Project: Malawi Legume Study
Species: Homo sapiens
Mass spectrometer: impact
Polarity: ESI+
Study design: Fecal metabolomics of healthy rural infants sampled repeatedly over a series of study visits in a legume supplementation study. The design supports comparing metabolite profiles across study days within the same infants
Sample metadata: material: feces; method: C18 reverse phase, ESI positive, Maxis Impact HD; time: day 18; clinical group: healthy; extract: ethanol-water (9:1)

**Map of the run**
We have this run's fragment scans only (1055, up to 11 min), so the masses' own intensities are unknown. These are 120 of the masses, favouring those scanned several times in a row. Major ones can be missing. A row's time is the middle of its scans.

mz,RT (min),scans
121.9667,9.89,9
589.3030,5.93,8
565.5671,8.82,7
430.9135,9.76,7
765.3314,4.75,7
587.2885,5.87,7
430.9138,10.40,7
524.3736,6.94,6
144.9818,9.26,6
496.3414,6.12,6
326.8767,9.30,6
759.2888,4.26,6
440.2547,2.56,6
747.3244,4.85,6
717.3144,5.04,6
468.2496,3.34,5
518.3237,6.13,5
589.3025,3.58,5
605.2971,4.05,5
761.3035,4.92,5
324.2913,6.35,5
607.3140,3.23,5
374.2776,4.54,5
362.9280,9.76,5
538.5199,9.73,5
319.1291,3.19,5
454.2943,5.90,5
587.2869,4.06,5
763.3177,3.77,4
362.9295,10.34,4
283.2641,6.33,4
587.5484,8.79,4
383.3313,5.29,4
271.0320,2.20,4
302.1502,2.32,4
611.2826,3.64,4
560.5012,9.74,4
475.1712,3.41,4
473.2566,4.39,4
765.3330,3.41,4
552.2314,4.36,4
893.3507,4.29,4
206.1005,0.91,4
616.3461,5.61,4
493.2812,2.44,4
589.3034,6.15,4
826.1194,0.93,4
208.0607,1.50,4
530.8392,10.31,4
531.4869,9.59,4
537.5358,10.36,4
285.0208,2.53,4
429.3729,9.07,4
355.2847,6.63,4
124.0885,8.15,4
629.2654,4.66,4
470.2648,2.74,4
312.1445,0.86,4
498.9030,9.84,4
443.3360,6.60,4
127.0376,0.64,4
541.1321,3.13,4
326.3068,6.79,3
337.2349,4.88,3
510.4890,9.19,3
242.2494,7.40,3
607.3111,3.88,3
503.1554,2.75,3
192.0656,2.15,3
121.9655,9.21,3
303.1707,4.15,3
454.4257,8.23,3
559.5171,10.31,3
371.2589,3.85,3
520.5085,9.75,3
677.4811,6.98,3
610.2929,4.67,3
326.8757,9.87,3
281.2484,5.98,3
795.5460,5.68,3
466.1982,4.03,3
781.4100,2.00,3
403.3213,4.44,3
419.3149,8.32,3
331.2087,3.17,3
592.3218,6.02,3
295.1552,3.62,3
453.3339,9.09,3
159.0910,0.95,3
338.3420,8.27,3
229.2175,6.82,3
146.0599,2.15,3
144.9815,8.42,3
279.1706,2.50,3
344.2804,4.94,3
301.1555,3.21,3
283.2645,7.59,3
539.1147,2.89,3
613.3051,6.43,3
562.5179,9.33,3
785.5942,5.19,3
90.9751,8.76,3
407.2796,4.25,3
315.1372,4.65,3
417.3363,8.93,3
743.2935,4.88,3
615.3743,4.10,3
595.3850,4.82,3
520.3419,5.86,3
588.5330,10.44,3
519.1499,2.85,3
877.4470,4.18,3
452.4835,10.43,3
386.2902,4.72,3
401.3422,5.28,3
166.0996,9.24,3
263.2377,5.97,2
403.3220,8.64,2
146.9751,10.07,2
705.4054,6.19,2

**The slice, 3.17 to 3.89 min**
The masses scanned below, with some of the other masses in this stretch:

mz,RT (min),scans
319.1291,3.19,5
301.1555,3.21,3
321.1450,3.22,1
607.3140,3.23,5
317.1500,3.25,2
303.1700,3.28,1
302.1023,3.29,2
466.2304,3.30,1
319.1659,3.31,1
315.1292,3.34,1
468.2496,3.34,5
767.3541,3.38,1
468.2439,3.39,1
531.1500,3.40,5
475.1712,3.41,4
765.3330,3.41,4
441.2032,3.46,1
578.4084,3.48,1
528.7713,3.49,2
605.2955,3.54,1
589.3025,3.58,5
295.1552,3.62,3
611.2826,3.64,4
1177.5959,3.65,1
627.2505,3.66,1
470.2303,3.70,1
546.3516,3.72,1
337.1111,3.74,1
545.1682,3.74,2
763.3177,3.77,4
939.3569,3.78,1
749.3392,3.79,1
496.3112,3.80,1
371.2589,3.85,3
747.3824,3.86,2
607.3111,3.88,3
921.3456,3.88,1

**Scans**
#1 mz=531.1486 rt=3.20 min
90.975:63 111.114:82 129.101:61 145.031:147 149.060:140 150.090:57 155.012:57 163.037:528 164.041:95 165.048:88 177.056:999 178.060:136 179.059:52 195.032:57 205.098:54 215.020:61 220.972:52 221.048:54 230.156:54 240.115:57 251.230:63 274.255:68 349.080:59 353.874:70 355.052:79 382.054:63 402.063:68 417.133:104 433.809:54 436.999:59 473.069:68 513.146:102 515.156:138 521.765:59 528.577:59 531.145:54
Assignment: C26H27O12+; most likely C26H26O12 as [M+H]+. No structure assigned. (p = 0.83).
Peaks: m/z 149.060 C9H9O2+ | m/z 177.056 C10H9O3+ | m/z 215.020 C8H7O7+ | m/z 417.133 C25H21O6+ | m/z 473.069 C22H17O12+ | m/z 531.145 C26H27O12+ precursor

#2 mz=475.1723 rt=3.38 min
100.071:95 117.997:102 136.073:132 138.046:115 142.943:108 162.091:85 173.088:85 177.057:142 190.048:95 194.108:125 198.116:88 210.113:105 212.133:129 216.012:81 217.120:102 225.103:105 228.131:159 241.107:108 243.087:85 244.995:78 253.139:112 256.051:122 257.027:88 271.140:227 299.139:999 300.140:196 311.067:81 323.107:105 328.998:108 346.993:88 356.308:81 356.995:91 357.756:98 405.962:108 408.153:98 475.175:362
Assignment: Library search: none. No confident formula. Mass differences fit C6H8O6 to 299.139.

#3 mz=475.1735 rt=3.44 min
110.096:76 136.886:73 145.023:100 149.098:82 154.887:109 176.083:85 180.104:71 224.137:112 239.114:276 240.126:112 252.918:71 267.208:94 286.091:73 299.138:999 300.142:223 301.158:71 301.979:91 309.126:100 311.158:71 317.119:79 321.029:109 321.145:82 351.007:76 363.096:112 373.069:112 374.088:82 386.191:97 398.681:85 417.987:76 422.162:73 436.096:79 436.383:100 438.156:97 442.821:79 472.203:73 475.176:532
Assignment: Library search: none. No confident formula. Small ions: 110.096 C7H12N+.

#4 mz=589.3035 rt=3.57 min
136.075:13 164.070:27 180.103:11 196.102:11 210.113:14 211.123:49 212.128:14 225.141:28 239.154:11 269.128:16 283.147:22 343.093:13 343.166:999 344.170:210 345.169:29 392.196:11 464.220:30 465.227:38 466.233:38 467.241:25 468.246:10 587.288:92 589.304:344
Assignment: [M+H]+ of C33H40N4O6; best candidate, uncertain: C=CC1=C(C)C(CC2=NC(=Cc3[nH]c(CC4NC(=O)C(C)=C4CC)c(C)c3CCC(=O)O)C(CCC(=O)O)=C2C)NC1=O. (p = 0.59).
Possible structures for C33H40N4O6 [M+H]+ (probability): C=CC1=C(C)C(CC2=NC(=Cc3[nH]c(CC4NC(=O)C(C)=C4CC)c(C)c3CCC(=O)O)C(CCC(=O)O)=C2C)NC1=O (0.59) | something else (0.41)
Peaks: m/z 211.123 C14H15N2+ | m/z 343.166 C19H23N2O4+ | m/z 589.304 C33H41N4O6+ precursor

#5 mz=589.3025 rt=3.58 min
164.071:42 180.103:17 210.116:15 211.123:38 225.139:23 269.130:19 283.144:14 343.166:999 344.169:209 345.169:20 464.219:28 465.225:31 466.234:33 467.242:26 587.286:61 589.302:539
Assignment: [M+H]+ of C33H40N4O6; best candidate, uncertain: C=CC1=C(C)C(CC2=NC(=Cc3[nH]c(CC4NC(=O)C(C)=C4CC)c(C)c3CCC(=O)O)C(CCC(=O)O)=C2C)NC1=O. (p = 0.59).
Possible structures for C33H40N4O6 [M+H]+ (probability): C=CC1=C(C)C(CC2=NC(=Cc3[nH]c(CC4NC(=O)C(C)=C4CC)c(C)c3CCC(=O)O)C(CCC(=O)O)=C2C)NC1=O (0.59) | something else (0.41)
Peaks: m/z 164.071 C9H10NO2+ | m/z 343.166 C19H23N2O4+ | m/z 589.302 C33H41N4O6+ precursor

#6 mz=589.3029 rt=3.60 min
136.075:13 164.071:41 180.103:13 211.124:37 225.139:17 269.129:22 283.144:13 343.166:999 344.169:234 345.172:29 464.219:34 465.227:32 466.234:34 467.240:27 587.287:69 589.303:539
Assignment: [M+H]+ of C33H40N4O6; best candidate, uncertain: C=CC1=C(C)C(CC2=NC(=Cc3[nH]c(CC4NC(=O)C(C)=C4CC)c(C)c3CCC(=O)O)C(CCC(=O)O)=C2C)NC1=O. (p = 0.59). Likely class: Tetrapyrroles and derivatives.
Possible structures for C33H40N4O6 [M+H]+ (probability): C=CC1=C(C)C(CC2=NC(=Cc3[nH]c(CC4NC(=O)C(C)=C4CC)c(C)c3CCC(=O)O)C(CCC(=O)O)=C2C)NC1=O (0.59) | something else (0.41)
Peaks: m/z 164.071 C9H10NO2+ | m/z 343.166 C19H23N2O4+ | m/z 589.303 C33H41N4O6+ precursor

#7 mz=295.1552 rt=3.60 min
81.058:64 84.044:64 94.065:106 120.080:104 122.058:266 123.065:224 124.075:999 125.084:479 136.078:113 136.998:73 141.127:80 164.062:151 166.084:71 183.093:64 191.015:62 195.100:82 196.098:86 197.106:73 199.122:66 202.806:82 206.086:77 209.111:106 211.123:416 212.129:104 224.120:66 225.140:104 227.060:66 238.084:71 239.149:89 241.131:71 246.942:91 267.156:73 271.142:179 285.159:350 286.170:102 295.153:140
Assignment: Tentative composition C17H19N4O+. (p = 0.54).
Peaks: m/z 84.044 C4H6NO+ | m/z 94.065 C6H8N+ | m/z 120.080 C8H10N+ | m/z 124.075 C7H10NO+ | m/z 197.106 C13H13N2+ | m/z 199.122 C13H15N2+ | m/z 211.123 C14H15N2+ | m/z 225.140 C15H17N2+ | m/z 295.153 C17H19N4O+ precursor

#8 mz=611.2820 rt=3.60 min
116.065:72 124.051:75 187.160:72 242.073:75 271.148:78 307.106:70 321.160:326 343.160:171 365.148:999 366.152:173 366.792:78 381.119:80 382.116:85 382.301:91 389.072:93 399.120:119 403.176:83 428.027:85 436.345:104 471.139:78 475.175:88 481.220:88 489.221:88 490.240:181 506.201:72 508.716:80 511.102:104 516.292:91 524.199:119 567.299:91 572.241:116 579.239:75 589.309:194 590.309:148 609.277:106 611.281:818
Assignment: Appears at about the same time as scan 4, and the two masses fit one molecule, C33H40N4O6, as [M+H]+ there and [M+Na]+ here. The ion is then C33H40N4NaO6+.
Peaks: m/z 124.051 C5H6N3O+ | m/z 382.116 C21H17N3NaO3+ | m/z 389.072 C19H14N2NaO6+ | m/z 489.221 C32H29N2O3+ | m/z 567.299 C32H40N4NaO4+

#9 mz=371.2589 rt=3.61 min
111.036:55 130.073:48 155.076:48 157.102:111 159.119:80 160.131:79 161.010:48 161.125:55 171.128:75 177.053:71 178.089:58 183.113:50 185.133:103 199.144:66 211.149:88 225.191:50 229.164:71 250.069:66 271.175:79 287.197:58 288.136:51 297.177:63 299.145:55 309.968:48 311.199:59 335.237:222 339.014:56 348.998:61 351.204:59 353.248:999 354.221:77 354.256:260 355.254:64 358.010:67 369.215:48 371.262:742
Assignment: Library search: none. Formula candidates: C24H35O3+, score 0.93. If C24H35O3+: peaks explained: 353.248 C24H33O2+, 335.237 C24H31O+, 311.199 C21H27O2+, 211.149 C16H19+, 185.133 C14H17+, 157.102 C12H13+. Mass differences fit H2O to 353.248, 2 H2O to 335.237.

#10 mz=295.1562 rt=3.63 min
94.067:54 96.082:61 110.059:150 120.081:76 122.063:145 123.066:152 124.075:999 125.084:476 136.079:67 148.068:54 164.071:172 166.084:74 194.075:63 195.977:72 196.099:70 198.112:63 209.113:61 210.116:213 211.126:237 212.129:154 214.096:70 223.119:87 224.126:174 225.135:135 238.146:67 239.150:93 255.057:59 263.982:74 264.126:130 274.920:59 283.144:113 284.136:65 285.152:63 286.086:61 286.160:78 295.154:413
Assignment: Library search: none. No confident formula. Small ions: 120.081 C8H10N+, 96.082 C6H10N+.

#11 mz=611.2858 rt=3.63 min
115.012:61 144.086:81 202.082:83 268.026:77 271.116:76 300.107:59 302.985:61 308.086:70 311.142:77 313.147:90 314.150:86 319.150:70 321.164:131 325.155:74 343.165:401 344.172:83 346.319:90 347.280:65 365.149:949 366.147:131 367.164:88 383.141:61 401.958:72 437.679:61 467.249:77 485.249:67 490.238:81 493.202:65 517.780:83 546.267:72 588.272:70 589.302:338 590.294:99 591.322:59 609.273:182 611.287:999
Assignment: Appears at about the same time as scan 4, and together they fit one molecule, C33H40N4O6, as [M+H]+ there and [M+Na]+ here. [M+Na]+ of C33H40N4O6; best candidate, uncertain: C=CC1=C(C)C(CC2=NC(=Cc3[nH]c(CC4NC(=O)C(C)=C4CC)c(C)c3CCC(=O)O)C(CCC(=O)O)=C2C)NC1=O. Another ion of the same compound would help confirm this. (p = 0.53).
Peaks: m/z 344.172 C20H23N3NaO+ | m/z 383.141 C24H19N2O3+ | m/z 490.238 C31H33NNaO3+ | m/z 611.287 C33H40N4NaO6+ precursor

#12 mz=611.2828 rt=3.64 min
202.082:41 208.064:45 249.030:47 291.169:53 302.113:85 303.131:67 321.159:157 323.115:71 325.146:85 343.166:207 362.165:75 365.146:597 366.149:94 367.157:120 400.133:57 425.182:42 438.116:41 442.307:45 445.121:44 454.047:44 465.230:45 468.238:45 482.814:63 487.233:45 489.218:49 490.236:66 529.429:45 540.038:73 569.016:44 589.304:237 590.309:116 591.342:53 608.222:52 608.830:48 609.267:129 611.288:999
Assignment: Elutes with scan 4, and together they fit one molecule, C33H40N4O6, as [M+H]+ there and [M+Na]+ here. [M+Na]+ of C33H40N4O6; best candidate, uncertain: C=CC1=C(C)C(CC2=NC(=Cc3[nH]c(CC4NC(=O)C(C)=C4CC)c(C)c3CCC(=O)O)C(CCC(=O)O)=C2C)NC1=O. Another ion of the same compound would help confirm this. (p = 0.53)

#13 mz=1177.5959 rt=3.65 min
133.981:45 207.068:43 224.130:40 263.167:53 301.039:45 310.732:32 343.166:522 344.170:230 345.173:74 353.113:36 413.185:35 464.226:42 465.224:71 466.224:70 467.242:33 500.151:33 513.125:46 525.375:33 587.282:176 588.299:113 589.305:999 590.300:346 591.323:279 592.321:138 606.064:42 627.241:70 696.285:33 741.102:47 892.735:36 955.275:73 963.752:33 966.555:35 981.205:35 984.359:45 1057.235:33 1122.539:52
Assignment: Appears at about the same time as scan 4, and the two masses fit one molecule, C33H40N4O6, as [M+H]+ there and [2M+H]+ here. The ion is then C66H81N8O12+.

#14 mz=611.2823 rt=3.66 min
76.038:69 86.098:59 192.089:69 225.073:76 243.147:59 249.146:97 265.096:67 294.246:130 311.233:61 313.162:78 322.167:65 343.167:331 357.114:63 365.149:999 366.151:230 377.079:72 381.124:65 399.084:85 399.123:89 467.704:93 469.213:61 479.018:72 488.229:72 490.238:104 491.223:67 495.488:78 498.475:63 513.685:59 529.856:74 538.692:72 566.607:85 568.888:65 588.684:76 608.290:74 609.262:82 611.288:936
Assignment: Comes out with scan 4, and together they fit one molecule, C33H40N4O6, as [M+H]+ there and [M+Na]+ here. [M+Na]+ of C33H40N4O6; best candidate, uncertain: C=CC1=C(C)C(CC2=NC(=Cc3[nH]c(CC4NC(=O)C(C)=C4CC)c(C)c3CCC(=O)O)C(CCC(=O)O)=C2C)NC1=O. Another ion of the same compound would help confirm this. (p = 0.54).
Peaks: m/z 86.098 C5H12N+ | m/z 225.073 C9H14NaO5+ | m/z 488.229 C30H31N3NaO2+ | m/z 490.238 C31H33NNaO3+ | m/z 611.288 C33H40N4NaO6+ precursor

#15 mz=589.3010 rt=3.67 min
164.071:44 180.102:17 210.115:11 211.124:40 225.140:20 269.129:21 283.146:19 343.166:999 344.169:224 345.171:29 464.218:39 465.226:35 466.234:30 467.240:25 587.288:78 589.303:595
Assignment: [M+H]+ of C33H40N4O6; best candidate, uncertain: C=CC1=C(C)C(CC2=NC(=Cc3[nH]c(CC4NC(=O)C(C)=C4CC)c(C)c3CCC(=O)O)C(CCC(=O)O)=C2C)NC1=O. (p = 0.59).
Possible structures for C33H40N4O6 [M+H]+ (probability): C=CC1=C(C)C(CC2=NC(=Cc3[nH]c(CC4NC(=O)C(C)=C4CC)c(C)c3CCC(=O)O)C(CCC(=O)O)=C2C)NC1=O (0.59) | something else (0.41)
Peaks: m/z 164.071 C9H10NO2+ | m/z 211.124 C14H15N2+ | m/z 343.166 C19H23N2O4+ | m/z 589.303 C33H41N4O6+ precursor

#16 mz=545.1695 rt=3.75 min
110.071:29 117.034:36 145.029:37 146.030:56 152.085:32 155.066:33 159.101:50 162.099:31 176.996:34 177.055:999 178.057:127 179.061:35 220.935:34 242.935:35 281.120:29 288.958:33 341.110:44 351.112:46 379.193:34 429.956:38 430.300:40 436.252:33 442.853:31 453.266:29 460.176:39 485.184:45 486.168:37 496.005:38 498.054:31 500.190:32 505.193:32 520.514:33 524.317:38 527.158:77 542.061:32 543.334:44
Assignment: Tentative composition C27H29O12+. (p = 0.66).
Possible structures for C27H28O12 [M+H]+ (probability): 4,5-Diferuloylquinic acid, COc1cc(C=CC(=O)OC2CC(O)(C(=O)O)CC(O)C2OC(=O)C=Cc2ccc(O)c(OC)c2)ccc1O (0.14) | something else (0.86)
Peaks: m/z 159.101 C8H15O3+ | m/z 177.055 C10H9O3+ | m/z 341.110 C12H21O11+ | m/z 527.158 C27H27O11+

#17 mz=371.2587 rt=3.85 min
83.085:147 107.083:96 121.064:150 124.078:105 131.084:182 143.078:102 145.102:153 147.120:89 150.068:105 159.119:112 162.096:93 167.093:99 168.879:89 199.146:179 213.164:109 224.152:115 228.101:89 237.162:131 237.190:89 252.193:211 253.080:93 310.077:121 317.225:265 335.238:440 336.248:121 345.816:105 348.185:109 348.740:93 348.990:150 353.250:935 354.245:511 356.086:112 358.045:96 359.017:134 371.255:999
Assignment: Composition C24H35O3+; not identified further. (p = 0.97).
Peaks: m/z 83.085 C6H11+ | m/z 121.064 C8H9O+ | m/z 131.084 C10H11+ | m/z 145.102 C11H13+ | m/z 213.164 C16H21+ | m/z 317.225 C24H29+ | m/z 335.238 C24H31O+ | m/z 353.250 C24H33O2+ | m/z 371.255 C24H35O3+ precursor

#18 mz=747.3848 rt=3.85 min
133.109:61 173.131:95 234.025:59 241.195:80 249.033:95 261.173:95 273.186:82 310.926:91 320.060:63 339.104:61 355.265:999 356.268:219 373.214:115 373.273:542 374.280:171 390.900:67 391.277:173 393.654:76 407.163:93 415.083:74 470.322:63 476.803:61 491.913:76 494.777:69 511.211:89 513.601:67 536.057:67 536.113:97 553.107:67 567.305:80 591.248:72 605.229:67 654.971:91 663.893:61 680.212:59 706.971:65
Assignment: Composition C36H59O16+; not identified further. This scan alone may not settle the call. (p = 0.90).
Peaks: m/z 241.195 C18H25+ | m/z 273.186 C18H25O2+ | m/z 339.104 C23H15O3+ | m/z 355.265 C24H35O2+ | m/z 373.214 C26H29O2+ | m/z 373.273 C24H37O3+ | m/z 407.163 C28H23O3+ | m/z 567.305 C26H47O13+

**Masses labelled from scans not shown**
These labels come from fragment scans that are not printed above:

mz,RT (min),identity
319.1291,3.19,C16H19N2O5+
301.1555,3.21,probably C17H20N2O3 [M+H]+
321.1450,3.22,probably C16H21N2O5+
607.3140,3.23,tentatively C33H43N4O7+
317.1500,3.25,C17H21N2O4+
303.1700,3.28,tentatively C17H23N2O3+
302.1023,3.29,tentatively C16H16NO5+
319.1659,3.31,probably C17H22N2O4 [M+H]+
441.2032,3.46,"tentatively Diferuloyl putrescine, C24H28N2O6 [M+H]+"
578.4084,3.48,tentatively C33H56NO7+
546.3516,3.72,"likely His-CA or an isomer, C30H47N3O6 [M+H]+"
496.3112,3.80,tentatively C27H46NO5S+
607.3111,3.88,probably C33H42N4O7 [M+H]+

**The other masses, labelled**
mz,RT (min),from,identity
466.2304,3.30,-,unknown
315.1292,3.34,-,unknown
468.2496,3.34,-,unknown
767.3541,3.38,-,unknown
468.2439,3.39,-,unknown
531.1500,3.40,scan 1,probably C26H26O12 [M+H]+
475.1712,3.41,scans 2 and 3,unknown
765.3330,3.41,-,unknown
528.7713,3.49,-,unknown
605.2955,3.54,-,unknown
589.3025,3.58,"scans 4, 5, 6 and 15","tentatively C=CC1=C(C)C(CC2=NC(=Cc3[nH]c(CC4NC(=O)C(C)=C4CC)c(C)c3CCC(=O)O)C(CCC(=O)O)=C2C)NC1=O, C33H40N4O6 [M+H]+"
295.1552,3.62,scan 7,tentatively C17H19N4O+
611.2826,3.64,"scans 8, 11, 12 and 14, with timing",probably [M+Na]+ of the molecule that gives 589.3025 (C33H40N4O6)
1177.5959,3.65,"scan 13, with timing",probably [2M+H]+ of the molecule that gives 589.3025 (C33H40N4O6)
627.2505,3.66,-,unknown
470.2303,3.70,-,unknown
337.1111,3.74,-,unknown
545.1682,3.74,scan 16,tentatively C27H29O12+
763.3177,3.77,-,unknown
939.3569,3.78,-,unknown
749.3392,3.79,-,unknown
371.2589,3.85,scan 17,C24H35O3+
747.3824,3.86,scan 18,probably C36H59O16+
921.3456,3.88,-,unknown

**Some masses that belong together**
- At 3.58 min, 3 masses probably come from one molecule, tentatively C=CC1=C(C)C(CC2=NC(=Cc3[nH]c(CC4NC(=O)C(C)=C4CC)c(C)c3CCC(=O)O)C(CCC(=O)O)=C2C)NC1=O (C33H40N4O6): 589.3025 [M+H]+, 611.2826 [M+Na]+ and 1177.5959 [2M+H]+.